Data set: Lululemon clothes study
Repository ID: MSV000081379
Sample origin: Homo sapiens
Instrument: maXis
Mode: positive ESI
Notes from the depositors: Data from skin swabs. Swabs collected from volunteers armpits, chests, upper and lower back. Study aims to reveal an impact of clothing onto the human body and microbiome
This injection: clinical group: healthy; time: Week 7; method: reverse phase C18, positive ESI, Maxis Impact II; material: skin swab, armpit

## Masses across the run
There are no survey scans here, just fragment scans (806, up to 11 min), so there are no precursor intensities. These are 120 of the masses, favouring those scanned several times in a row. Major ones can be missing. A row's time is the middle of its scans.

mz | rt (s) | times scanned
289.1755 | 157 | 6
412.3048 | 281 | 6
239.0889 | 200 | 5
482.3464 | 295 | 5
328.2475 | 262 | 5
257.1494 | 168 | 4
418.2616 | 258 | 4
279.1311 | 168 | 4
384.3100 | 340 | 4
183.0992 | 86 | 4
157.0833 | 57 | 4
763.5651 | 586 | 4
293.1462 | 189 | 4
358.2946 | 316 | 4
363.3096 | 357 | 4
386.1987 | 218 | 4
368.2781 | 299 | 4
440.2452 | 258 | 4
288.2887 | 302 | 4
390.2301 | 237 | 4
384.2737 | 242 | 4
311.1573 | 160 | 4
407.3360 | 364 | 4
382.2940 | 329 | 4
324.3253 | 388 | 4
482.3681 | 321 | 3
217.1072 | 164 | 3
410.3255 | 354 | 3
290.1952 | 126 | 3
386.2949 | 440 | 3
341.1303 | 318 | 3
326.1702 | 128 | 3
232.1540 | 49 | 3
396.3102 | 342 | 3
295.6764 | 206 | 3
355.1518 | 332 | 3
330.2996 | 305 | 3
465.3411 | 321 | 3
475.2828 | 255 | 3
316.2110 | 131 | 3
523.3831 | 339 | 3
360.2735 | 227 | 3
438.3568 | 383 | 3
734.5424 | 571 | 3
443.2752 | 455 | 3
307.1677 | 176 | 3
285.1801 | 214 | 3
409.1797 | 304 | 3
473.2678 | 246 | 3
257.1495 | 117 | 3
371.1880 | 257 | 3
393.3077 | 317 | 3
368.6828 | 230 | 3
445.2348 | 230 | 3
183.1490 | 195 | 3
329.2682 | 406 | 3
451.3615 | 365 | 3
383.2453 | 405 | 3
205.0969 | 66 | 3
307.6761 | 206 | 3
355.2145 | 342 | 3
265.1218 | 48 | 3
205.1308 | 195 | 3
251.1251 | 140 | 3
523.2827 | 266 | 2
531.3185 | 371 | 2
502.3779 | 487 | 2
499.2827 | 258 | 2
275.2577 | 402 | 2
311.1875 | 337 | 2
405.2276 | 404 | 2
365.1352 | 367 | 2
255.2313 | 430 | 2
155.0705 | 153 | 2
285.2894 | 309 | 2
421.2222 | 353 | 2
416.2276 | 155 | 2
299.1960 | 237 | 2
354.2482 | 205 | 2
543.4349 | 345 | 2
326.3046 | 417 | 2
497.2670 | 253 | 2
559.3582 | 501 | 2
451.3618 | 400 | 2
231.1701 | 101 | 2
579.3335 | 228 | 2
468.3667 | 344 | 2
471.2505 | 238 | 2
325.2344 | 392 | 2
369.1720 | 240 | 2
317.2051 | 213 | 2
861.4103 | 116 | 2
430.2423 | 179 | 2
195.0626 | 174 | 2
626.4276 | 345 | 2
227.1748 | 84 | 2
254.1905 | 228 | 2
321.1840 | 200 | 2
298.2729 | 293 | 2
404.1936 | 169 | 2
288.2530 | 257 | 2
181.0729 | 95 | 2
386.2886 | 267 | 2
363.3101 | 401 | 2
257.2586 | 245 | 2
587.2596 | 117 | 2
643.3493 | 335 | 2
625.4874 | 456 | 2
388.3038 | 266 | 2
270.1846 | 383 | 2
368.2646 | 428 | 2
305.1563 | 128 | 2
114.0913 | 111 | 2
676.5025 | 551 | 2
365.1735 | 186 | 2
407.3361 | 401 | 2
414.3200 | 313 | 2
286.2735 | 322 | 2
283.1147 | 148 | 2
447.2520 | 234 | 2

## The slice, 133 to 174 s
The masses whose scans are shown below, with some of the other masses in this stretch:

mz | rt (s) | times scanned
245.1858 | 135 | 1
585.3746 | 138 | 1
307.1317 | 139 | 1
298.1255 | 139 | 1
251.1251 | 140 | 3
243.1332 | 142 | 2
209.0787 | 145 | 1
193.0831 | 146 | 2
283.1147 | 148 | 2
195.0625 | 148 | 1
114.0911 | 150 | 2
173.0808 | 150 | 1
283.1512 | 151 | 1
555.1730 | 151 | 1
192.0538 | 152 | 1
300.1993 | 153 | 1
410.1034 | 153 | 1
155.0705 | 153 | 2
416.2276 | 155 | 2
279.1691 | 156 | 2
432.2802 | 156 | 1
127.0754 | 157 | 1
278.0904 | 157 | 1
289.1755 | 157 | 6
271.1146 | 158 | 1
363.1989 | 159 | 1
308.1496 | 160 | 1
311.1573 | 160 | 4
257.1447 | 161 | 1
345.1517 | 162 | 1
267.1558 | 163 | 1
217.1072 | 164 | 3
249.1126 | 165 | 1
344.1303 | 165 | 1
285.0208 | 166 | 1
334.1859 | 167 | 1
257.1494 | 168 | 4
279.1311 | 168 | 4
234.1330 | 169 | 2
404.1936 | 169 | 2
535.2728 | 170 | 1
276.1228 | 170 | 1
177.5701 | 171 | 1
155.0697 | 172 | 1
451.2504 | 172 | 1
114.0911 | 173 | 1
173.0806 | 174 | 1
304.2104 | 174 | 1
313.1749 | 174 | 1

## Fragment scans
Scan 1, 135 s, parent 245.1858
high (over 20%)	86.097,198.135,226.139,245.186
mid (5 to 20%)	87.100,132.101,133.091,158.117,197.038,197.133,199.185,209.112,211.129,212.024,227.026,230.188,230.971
Likely formula C12H24N2O3 ([M+H]+, ion C12H25N2O3+). Confidence 0.90. Class: Carboxylic acids and derivatives.
Fragment ions:
- 86.097 C5H12N+
- 132.101 C6H14NO2+
- 158.117 C8H16NO2+ loss of C4H9NO
- 245.186 C12H25N2O3+ (precursor)
Possible structures for C12H24N2O3 [M+H]+ (probability):
- Leucylleucine, CC(C)CC(N)C(=O)NC(CC(C)C)C(=O)O 22%
- H-Leu-Ile-OH, CCC(C)C(NC(=O)C(N)CC(C)C)C(=O)O 6%
- other 72%

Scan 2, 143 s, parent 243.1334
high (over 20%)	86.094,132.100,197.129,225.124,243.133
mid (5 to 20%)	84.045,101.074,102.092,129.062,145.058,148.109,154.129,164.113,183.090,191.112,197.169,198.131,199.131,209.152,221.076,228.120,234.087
Likely formula C11H18N2O4 ([M+H]+, ion C11H19N2O4+). Confidence 0.91. Class: Carboxylic acids and derivatives.
Fragment ions:
- 84.045 C4H6NO+
- 102.092 C5H12NO+
- 132.100 C6H14NO2+
- 197.129 C10H17N2O2+ loss of CH2O2
- 225.124 C11H17N2O3+ loss of H2O
- 243.133 C11H19N2O4+ (precursor)
Possible structures for C11H18N2O4 [M+H]+ (probability):
- Pyroglutamylleucine, CC(C)CC(NC(=O)C1CCC(=O)N1)C(=O)O 37%
- PyroglutamylIsoleucine, CCC(C)C(NC(=O)C1CCC(=O)N1)C(=O)O 9%
- other 54%

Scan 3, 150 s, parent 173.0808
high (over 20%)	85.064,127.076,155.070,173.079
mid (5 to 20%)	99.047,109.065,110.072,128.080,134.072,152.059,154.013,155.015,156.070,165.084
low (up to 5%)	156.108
Likely formula C8H12O4 ([M+H]+, ion C8H13O4+). Confidence 0.97.
Fragment ions:
- 85.064 C5H9O+ loss of C3H4O3
- 109.065 C7H9O+ loss of CH2O2 + H2O
- 127.076 C7H11O2+ loss of CH2O2
- 155.070 C8H11O3+ loss of H2O

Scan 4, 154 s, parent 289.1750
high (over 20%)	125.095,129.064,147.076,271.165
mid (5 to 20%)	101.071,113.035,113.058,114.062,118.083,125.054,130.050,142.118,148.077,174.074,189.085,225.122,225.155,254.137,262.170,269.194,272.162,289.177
Likely formula C13H24N2O5 ([M+H]+, ion C13H25N2O5+). Confidence 0.94. Class: Carboxylic acids and derivatives.
Fragment ions:
- 101.071 C4H9N2O+
- 113.035 C4H5N2O2+
- 113.058 C6H9O2+
- 125.095 C8H13O+
- 129.064 C5H9N2O2+
- 130.050 C5H8NO3+
- 147.076 C5H11N2O3+
- 174.074 C7H12NO4+
- 189.085 C7H13N2O4+
- 225.122 C11H17N2O3+
- 254.137 C13H20NO4+ loss of H2O + NH3
- 271.165 C13H23N2O4+ loss of H2O
- 289.177 C13H25N2O5+ (precursor)
Possible structures for C13H24N2O5 [M+H]+ (probability):
- 5-amino-2-(3-hydroxyoctanoylamino)-5-oxopentanoic acid, CCCCCC(O)CC(=O)NC(CCC(N)=O)C(=O)O (in silico) 17%
- CCCCC(C)(O)CC(=O)NC(CCC(N)=O)C(=O)O 6%
- other 77%

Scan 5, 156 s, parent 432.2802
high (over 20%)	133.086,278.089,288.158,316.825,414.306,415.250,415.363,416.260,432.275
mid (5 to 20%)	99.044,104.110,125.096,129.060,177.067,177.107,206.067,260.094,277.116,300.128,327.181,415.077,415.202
The ion is C18H42NO10+. A better scan would help confirm this. Some main peaks are unassigned, so the spectrum may be mixed.

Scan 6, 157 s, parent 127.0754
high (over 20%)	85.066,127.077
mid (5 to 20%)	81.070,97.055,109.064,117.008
Likely formula C7H10O2 ([M+H]+, ion C7H11O2+). Confidence 0.86.
Fragment ions:
- 81.070 C6H9+ loss of CH2O2
- 85.066 C5H9O+ loss of C2H2O
- 109.064 C7H9O+ loss of H2O
- 127.077 C7H11O2+ (precursor)
Possible structures for C7H10O2 [M+H]+ (probability):
- CC1CC(C)C(=O)C1=O 22%
- [(1E,3E)-penta-1,3-dienyl] acetate, CC=CC=COC(C)=O 7%
- 2-(2-methylprop-2-enyl)-1,3-dioxole, C=C(C)CC1OC=CO1 6%
- other 65%

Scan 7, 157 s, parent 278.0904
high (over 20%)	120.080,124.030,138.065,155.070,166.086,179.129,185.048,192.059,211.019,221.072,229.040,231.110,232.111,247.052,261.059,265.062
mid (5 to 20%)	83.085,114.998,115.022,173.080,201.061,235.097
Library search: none. Formula: undetermined. Small ions: 83.085 C6H11+.

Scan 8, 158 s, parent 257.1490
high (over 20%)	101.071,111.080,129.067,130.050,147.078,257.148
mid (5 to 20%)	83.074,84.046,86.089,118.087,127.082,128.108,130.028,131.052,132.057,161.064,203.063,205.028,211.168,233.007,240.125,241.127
Likely formula C12H20N2O4 ([M+H]+, ion C12H21N2O4+). Confidence 0.84. Class: Carboxylic acids and derivatives.
Fragment ions:
- 84.046 C4H6NO+
- 101.071 C4H9N2O+
- 111.080 C7H11O+
- 118.087 C5H12NO2+
- 128.108 C7H14NO+
- 129.067 C5H9N2O2+
- 130.050 C5H8NO3+
- 147.078 C5H11N2O3+
- 240.125 C12H18NO4+ loss of NH3
- 257.148 C12H21N2O4+ (precursor)
Possible structures for C12H20N2O4 [M+H]+ (probability):
- 5-amino-2-(3-methylidenehexanoylamino)-5-oxopentanoic acid, C=C(CCC)CC(=O)NC(CCC(N)=O)C(=O)O 20%
- 5-amino-2-(hept-2-enoylamino)-5-oxopentanoic acid, CCCCC=CC(=O)NC(CCC(N)=O)C(=O)O (in silico) 4%
- N(2)-[(2E)-3-methylhex-2-enoyl]-glutamine, CCCC(C)=CC(=O)NC(CCC(N)=O)C(=O)O 4%
- other 72%

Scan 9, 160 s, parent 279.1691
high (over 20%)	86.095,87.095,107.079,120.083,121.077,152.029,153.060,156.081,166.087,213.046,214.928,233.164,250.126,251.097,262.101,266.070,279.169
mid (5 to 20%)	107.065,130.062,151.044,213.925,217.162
The ion is C15H23N2O3+. A better scan would help confirm this.

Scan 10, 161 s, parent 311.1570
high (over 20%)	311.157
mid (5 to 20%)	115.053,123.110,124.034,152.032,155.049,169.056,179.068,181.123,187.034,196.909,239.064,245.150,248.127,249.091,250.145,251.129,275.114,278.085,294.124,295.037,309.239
Comes out with scan 4, and the two masses fit one molecule, C13H24N2O5, as [M+H]+ there and [M+Na]+ here. So this ion is probably C13H24N2NaO5+.

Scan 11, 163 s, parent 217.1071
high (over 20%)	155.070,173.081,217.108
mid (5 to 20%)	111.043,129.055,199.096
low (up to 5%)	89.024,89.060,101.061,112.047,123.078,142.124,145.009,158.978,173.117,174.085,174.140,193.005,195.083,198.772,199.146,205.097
The ion is C10H17O5+. A better scan would help confirm this. Confidence 0.97.
Fragment ions:
- 89.024 C3H5O3+
- 89.060 C4H9O2+
- 101.061 C5H9O2+
- 111.043 C6H7O2+
- 129.055 C6H9O3+ loss of C4H8O2
- 155.070 C8H11O3+ loss of C2H6O2
- 173.081 C8H13O4+ loss of C2H4O
- 173.117 C9H17O3+ loss of CO2
- 199.096 C10H15O4+ loss of H2O
- 217.108 C10H17O5+ (precursor)

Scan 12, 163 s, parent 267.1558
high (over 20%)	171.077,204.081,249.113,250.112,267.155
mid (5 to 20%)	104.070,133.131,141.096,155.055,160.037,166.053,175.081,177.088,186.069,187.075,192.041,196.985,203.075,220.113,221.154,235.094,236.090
Best ion formula, uncertain: C15H23O4+. A better scan would help confirm this. Some main peaks are unassigned, so the spectrum may be mixed.

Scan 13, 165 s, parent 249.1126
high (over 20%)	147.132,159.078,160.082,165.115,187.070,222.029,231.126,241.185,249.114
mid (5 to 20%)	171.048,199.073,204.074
Best ion formula, uncertain: C14H17O4+. A better scan would help confirm this. Some main peaks are unassigned, so the spectrum may be mixed.

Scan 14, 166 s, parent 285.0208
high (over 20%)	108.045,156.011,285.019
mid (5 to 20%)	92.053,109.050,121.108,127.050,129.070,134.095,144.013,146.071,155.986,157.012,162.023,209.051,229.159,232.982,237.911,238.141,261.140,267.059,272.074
[M+H]+ of C10H9ClN4O2S; best candidate, uncertain: Sulfachloropyridazine, Nc1ccc(S(=O)(=O)Nc2ccc(Cl)nn2)cc1. Confidence 0.57. Class: Benzene and substituted derivatives.
Fragment ions:
- 108.045 C6H6NO+
- 109.050 C4H5N4+
- 127.050 C5H7N2O2+
- 144.013 C5H6NO2S+
- 146.071 C8H8N3+
- 156.011 C6H6NO2S+
- 209.051 C8H9N4OS+ loss of C2HClO
- 285.019 C10H10ClN4O2S+ (precursor)
Possible structures for C10H9ClN4O2S [M+H]+ (probability):
- Sulfachloropyridazine, Nc1ccc(S(=O)(=O)Nc2ccc(Cl)nn2)cc1 57%
- Sulfaclozine, Nc1ccc(S(=O)(=O)Nc2cncc(Cl)n2)cc1 35%
- other 8%

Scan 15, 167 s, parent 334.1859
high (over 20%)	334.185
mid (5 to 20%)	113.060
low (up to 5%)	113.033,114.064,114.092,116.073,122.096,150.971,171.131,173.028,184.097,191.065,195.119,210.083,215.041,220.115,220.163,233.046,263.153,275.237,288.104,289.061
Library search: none. Formula: undetermined. Small ions: 113.033 C4H5N2O2+.

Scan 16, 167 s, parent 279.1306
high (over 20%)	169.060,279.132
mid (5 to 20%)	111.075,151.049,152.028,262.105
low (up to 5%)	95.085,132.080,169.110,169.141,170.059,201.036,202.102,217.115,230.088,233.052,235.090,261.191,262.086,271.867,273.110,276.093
Elutes with scan 8, and together they fit one molecule, C12H20N2O4, as [M+H]+ there and [M+Na]+ here. The ion is then C12H20N2NaO4+.

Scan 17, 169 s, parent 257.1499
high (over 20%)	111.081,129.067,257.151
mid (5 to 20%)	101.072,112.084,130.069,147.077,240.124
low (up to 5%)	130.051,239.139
The ion is C12H21N2O4+. Confidence 1.00. Class: Carboxylic acids and derivatives.
Fragment ions:
- 101.072 C4H9N2O+
- 111.081 C7H11O+
- 129.067 C5H9N2O2+
- 147.077 C5H11N2O3+
- 240.124 C12H18NO4+ loss of NH3
- 257.151 C12H21N2O4+ (precursor)

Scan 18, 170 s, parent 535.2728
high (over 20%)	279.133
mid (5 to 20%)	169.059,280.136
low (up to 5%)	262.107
Comes out with scan 8, and together they fit one molecule, C12H20N2O4, as [M+H]+ there and [2M+Na]+ here. So this ion is probably C24H40N4NaO8+.

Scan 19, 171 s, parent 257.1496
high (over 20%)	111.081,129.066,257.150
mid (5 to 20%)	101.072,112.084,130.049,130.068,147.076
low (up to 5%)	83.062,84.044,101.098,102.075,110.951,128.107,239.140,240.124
The ion is C12H21N2O4+. Confidence 1.00. Class: Carboxylic acids and derivatives.
Fragment ions:
- 83.062 C4H7N2+
- 101.072 C4H9N2O+
- 111.081 C7H11O+
- 129.066 C5H9N2O2+
- 130.049 C5H8NO3+
- 147.076 C5H11N2O3+
- 240.124 C12H18NO4+ loss of NH3
- 257.150 C12H21N2O4+ (precursor)

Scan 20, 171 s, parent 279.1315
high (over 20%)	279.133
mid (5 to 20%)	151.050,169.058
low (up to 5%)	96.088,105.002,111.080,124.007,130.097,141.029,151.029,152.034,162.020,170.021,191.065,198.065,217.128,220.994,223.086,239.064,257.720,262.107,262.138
This mass peaks at the same time as that of scan 8, and the two masses fit one molecule, C12H20N2O4, as [M+H]+ there and [M+Na]+ here. So this ion is probably C12H20N2NaO4+.
Fragment ions:
- 111.080 C7H11O+
- 152.034 C7H6NO3+
- 169.058 C5H10N2NaO3+
- 262.107 C12H17NNaO4+ loss of NH3
- 279.133 C12H20N2NaO4+ (precursor)

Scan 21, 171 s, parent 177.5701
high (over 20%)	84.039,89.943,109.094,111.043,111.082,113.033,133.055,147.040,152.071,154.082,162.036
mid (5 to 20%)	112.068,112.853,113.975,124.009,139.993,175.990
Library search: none. Formula: undetermined.

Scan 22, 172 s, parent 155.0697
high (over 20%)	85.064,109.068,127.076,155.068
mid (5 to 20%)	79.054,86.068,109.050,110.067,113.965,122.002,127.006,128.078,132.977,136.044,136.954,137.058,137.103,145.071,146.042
The ion is C8H11O3+. A better scan would help confirm this. Confidence 0.98.
Fragment ions:
- 79.054 C6H7+ loss of C2H4O3
- 85.064 C5H9O+ loss of C3H2O2
- 127.076 C7H11O2+ loss of CO
- 137.058 C8H9O2+ loss of H2O

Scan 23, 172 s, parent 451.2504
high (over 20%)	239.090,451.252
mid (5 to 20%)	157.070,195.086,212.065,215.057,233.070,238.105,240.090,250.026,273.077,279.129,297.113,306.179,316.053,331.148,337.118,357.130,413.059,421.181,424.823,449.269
The ion is C19H40NaO10+. Another ion of the same compound would help confirm this.

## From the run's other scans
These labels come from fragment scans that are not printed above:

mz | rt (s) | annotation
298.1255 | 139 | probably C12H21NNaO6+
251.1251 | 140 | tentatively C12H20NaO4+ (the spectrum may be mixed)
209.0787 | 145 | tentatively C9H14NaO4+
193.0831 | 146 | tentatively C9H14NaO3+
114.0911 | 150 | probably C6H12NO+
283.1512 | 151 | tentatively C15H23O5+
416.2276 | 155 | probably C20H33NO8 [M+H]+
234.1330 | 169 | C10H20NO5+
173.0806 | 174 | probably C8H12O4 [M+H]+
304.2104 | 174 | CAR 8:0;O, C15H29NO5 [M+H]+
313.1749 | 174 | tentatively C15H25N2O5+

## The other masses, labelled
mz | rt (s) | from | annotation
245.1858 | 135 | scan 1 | probably C12H24N2O3 [M+H]+
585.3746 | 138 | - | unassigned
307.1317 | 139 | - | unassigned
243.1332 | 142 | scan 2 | probably C11H18N2O4 [M+H]+
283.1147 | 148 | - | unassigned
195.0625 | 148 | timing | probably [M+Na]+ of the molecule that gives 173.0808 (C8H12O4)
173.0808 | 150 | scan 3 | probably C8H12O4 [M+H]+
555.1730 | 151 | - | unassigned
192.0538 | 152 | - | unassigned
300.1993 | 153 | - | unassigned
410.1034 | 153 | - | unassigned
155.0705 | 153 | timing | probably [M+H-H2O]+ of the molecule that gives 173.0808 (C8H12O4)
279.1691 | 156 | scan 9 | probably C15H23N2O3+
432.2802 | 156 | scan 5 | probably C18H42NO10+ (the spectrum may be mixed)
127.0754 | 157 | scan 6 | probably C7H10O2 [M+H]+
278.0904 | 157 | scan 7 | unassigned
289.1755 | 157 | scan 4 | probably C13H24N2O5 [M+H]+
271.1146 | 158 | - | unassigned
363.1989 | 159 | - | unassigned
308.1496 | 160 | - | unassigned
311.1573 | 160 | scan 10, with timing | probably [M+Na]+ of the molecule that gives 289.1755 (C13H24N2O5)
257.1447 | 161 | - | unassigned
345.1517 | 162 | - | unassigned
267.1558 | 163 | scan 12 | tentatively C15H23O4+ (the spectrum may be mixed)
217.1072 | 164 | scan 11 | probably C10H17O5+
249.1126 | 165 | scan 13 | tentatively C14H17O4+ (the spectrum may be mixed)
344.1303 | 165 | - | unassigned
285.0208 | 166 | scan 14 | tentatively Sulfachloropyridazine, C10H9ClN4O2S [M+H]+, often an added standard
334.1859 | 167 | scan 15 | unassigned
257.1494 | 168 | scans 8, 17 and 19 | probably C12H20N2O4 [M+H]+
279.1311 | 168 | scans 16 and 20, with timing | probably [M+Na]+ of the molecule that gives 257.1494 (C12H20N2O4)
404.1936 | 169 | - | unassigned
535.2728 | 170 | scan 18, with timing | probably [2M+Na]+ of the molecule that gives 257.1494 (C12H20N2O4)
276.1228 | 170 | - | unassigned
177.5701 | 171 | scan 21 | unassigned
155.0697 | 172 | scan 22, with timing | probably [M+H-H2O]+ of the molecule that gives 173.0806 (C8H12O4)
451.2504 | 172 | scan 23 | probably C19H40NaO10+
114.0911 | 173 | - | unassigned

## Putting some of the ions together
- At 150 s, 3 masses probably come from one molecule, C8H12O4: 173.0808 [M+H]+, 195.0625 [M+Na]+ and 155.0705 [M+H-H2O]+.
- At 157 s, 2 masses probably come from one molecule, C13H24N2O5: 289.1755 [M+H]+ and 311.1573 [M+Na]+.
- At 168 s, 3 masses probably come from one molecule, C12H20N2O4: 257.1494 [M+H]+, 279.1311 [M+Na]+ and 535.2728 [2M+Na]+.
- At 174 s, 2 masses probably come from one molecule, C8H12O4: 173.0806 [M+H]+ and 155.0697 [M+H-H2O]+.